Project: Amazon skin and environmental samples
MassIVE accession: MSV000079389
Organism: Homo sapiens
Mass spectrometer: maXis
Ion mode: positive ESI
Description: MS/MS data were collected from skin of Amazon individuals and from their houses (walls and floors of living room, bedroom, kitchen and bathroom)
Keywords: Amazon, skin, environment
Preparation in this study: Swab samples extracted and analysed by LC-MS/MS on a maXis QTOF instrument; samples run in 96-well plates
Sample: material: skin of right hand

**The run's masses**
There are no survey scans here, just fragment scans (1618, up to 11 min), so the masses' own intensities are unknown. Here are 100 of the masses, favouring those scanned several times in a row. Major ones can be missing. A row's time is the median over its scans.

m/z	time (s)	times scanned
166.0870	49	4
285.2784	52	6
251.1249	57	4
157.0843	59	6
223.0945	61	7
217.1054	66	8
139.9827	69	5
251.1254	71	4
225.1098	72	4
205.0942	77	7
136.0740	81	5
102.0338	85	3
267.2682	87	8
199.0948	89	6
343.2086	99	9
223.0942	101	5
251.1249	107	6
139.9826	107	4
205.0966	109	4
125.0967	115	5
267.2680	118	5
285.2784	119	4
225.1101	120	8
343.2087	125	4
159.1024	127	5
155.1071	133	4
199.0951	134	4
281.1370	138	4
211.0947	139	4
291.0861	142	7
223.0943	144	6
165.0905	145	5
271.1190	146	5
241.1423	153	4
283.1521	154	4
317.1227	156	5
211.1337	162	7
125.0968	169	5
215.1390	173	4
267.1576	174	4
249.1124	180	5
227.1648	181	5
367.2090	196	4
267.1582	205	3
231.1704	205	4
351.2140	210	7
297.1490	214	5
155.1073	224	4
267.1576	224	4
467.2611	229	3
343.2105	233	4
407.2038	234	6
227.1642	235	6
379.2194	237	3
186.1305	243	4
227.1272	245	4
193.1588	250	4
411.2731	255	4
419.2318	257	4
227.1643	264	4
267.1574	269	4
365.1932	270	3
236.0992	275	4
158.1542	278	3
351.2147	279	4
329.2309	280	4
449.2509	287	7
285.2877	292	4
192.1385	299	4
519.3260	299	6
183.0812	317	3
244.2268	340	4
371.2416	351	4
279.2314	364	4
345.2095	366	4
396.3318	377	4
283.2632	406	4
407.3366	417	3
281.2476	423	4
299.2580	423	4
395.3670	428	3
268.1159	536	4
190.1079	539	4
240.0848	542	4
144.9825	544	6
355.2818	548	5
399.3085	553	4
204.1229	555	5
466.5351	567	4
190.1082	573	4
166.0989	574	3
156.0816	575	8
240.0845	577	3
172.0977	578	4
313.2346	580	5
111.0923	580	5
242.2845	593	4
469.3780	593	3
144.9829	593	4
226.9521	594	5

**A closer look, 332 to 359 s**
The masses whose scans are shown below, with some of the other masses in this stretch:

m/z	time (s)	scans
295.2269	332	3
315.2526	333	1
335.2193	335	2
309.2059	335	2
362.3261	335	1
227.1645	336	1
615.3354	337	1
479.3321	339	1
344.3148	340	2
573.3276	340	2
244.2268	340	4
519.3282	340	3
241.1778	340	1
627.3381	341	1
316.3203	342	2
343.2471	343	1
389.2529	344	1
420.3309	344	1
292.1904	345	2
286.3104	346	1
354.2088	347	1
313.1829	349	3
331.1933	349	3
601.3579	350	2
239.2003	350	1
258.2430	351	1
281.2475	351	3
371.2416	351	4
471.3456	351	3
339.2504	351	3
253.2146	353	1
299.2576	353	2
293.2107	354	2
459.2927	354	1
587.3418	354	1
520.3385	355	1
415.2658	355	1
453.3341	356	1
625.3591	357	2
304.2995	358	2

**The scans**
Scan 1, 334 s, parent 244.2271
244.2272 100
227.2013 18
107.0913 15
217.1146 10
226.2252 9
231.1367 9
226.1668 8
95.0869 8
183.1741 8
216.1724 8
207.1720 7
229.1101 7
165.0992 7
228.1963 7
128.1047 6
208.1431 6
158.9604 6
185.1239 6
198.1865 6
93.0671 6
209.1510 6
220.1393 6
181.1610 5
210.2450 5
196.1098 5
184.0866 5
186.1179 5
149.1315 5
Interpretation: Ion formula C14H30NO2+; adduct and structure open.

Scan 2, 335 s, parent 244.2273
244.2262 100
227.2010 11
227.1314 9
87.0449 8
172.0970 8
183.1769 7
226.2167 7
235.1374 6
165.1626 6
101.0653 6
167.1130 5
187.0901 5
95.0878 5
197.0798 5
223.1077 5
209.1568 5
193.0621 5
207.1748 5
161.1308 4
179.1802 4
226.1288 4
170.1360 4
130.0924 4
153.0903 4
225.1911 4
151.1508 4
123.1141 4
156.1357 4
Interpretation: Ion formula C14H30NO2+; adduct and structure open.

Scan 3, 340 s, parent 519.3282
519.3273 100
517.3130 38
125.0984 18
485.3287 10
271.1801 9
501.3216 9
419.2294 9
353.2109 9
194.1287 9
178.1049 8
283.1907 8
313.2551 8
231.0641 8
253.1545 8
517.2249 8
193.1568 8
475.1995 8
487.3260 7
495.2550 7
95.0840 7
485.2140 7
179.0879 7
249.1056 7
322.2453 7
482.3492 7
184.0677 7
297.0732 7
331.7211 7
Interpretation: Ion formula probably C26H49NO7P+. The selected precursor is its M+1 isotope peak.

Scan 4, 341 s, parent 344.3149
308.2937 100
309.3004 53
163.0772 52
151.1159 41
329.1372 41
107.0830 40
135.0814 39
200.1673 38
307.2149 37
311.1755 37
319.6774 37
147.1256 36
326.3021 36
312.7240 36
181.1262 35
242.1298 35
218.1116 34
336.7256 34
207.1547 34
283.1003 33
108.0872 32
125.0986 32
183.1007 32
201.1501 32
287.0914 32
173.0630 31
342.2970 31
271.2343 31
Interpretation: Ion formula probably C20H42NO3+. Much of the strong signal is not assigned to this ion.

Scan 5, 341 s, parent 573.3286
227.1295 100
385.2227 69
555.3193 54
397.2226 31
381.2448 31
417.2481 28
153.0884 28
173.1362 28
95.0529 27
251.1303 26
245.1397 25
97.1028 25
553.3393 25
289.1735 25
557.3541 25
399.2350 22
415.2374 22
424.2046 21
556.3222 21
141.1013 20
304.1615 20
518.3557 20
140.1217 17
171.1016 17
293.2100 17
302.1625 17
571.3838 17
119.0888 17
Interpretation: Mass differences fit H2O to 555.3193.

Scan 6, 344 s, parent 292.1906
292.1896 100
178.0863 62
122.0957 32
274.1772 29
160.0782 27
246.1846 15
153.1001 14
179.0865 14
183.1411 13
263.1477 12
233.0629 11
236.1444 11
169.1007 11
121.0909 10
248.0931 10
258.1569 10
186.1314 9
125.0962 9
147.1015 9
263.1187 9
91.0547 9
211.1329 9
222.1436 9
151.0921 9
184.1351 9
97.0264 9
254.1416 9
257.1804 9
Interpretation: Likely formula C17H25NO3 ([M+H]+, ion C17H26NO3+).

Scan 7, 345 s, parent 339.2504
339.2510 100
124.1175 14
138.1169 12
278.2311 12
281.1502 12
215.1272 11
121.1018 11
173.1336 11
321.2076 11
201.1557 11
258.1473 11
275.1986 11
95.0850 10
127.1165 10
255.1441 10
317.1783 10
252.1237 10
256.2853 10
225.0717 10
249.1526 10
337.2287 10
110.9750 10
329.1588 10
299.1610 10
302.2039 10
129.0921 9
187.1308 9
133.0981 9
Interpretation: Ion formula probably C18H36NaO4+. A better scan would help confirm this.

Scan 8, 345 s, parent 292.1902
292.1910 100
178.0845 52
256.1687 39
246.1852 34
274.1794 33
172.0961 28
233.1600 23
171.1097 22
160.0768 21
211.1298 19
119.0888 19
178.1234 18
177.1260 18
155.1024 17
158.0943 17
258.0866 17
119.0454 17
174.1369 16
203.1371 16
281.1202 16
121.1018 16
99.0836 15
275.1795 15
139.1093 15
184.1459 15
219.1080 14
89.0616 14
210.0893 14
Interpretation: Ion formula probably C17H26NO3+.

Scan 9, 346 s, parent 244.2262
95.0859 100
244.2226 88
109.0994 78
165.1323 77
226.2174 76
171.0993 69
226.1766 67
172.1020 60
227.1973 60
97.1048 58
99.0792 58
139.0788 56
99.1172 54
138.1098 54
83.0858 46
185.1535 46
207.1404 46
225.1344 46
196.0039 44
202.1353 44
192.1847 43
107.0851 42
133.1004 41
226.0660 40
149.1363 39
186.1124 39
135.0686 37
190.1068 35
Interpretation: Mass differences fit C3H9N to 185.1535. By mass alone: 99.1172 C7H15+, 83.0858 C6H11+.

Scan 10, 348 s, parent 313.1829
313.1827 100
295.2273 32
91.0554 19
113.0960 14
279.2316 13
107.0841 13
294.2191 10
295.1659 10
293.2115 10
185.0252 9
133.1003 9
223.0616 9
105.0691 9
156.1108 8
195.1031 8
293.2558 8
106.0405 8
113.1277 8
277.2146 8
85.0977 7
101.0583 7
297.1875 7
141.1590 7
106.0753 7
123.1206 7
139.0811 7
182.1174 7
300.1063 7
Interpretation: Unknown.

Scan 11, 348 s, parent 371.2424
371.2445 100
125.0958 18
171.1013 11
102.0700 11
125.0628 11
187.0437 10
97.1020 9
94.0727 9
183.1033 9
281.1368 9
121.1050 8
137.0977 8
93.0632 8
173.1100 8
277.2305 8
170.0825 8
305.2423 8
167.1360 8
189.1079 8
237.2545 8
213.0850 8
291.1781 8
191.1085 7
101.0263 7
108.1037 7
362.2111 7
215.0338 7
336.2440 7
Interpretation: Ion formula probably C20H35O6+. A better scan would help confirm this.

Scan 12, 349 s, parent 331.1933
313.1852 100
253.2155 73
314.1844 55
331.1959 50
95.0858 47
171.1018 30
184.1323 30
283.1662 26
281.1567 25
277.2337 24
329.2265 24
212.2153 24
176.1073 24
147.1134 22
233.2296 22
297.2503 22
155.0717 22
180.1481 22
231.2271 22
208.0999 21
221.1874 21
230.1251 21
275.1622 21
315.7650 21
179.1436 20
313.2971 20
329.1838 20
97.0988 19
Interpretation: Ion formula probably C20H27O4+. A better scan would help confirm this. Much of the strong signal is not assigned to this ion.

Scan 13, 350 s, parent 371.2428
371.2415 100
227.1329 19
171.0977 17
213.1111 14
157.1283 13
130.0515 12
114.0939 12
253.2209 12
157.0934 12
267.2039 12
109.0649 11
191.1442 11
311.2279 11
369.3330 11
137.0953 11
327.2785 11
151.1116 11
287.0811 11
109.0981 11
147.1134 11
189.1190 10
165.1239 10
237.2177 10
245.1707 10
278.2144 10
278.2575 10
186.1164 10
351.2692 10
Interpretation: Ion formula probably C20H35O6+. A better scan would help confirm this. Much of the strong signal is not assigned to this ion.

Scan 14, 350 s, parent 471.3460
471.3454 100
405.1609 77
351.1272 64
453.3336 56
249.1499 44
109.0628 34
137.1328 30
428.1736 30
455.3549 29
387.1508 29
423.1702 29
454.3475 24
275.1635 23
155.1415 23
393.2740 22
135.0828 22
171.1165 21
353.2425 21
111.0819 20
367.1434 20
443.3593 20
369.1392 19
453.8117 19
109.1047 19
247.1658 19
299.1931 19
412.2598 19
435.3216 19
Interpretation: Ion formula probably C30H47O4+. Much of the strong signal is not assigned to this ion.

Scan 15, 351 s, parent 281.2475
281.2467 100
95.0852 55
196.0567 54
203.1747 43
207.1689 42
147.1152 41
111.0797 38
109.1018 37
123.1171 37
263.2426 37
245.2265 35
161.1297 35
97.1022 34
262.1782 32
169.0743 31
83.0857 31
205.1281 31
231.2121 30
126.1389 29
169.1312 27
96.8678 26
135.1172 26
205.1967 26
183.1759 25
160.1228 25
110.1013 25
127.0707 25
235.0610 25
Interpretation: Ion formula C18H33O2+; adduct and structure open. Much of the strong signal is not assigned to this ion.

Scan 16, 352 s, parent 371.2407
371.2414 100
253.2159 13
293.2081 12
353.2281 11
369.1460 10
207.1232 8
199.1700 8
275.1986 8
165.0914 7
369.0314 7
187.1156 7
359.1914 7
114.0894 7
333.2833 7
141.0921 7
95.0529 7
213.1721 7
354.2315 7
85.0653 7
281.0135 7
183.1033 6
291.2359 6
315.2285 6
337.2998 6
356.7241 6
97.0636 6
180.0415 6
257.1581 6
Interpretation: Ion formula probably C20H35O6+. A better scan would help confirm this.

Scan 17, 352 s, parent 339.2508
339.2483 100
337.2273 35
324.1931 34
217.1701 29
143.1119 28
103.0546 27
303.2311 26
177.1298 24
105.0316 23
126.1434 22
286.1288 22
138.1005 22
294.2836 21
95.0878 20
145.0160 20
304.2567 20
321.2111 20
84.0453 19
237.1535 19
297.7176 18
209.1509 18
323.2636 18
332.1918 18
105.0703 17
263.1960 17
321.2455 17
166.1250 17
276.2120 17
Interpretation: Ion formula probably C18H36NaO4+. A better scan would help confirm this. Much of the strong signal is not assigned to this ion.

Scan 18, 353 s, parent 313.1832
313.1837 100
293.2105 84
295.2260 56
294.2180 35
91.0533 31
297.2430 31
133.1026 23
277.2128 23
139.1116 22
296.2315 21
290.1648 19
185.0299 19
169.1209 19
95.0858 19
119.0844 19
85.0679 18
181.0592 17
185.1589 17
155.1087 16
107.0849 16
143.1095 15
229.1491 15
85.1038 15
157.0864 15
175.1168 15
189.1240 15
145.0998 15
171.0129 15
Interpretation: By mass alone: 157.0864 C8H13O3+, 107.0849 C8H11+, 95.0858 C7H11+.

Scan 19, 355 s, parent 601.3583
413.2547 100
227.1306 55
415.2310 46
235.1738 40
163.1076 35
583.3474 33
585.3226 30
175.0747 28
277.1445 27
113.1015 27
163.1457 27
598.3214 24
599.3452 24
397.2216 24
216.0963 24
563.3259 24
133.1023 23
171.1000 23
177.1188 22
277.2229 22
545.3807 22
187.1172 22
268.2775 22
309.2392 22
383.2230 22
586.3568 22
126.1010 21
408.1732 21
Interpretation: Mass differences fit H2O to 583.3474. By mass alone: 163.1076 C6H15N2O3+.

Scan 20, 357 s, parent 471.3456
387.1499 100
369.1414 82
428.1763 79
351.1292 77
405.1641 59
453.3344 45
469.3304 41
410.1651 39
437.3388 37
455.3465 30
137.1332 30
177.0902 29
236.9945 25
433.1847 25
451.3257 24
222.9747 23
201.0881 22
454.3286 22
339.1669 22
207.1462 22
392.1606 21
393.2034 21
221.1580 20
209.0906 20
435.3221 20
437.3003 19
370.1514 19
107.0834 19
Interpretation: Ion formula probably C30H47O4+. A better scan would help confirm this. Much of the strong signal is not assigned to this ion.

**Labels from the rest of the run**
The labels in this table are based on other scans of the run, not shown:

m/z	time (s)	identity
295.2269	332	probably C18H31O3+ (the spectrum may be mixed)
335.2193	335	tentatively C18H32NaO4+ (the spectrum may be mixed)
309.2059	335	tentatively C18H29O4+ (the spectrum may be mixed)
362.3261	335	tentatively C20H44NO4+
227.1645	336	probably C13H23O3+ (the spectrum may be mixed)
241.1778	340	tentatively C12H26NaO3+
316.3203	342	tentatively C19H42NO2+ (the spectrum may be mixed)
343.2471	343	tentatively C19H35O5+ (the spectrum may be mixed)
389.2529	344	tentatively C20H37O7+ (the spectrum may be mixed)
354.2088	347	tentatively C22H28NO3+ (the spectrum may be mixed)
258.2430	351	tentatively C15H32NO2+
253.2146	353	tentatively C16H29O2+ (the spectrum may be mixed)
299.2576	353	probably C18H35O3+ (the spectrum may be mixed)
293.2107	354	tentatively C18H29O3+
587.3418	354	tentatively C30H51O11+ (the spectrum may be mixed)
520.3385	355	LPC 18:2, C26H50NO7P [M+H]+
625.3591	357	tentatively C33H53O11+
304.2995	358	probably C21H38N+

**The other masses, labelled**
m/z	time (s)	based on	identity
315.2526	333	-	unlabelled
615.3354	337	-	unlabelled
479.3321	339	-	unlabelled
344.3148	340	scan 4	tentatively C20H42NO3+ (the spectrum may be mixed)
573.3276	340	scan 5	unlabelled
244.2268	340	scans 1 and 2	probably C14H30NO2+
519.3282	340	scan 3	perhaps an isotope peak of C26H49NO7P+
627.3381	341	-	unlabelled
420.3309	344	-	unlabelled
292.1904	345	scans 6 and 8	probably C17H25NO3 [M+H]+
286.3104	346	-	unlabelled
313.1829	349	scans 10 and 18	unlabelled
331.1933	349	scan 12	tentatively C20H27O4+ (the spectrum may be mixed)
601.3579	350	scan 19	unlabelled
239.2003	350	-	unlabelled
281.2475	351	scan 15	probably C18H33O2+ (the spectrum may be mixed)
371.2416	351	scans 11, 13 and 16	tentatively C20H35O6+
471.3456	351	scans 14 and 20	tentatively C30H47O4+ (the spectrum may be mixed)
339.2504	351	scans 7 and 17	tentatively C18H36NaO4+
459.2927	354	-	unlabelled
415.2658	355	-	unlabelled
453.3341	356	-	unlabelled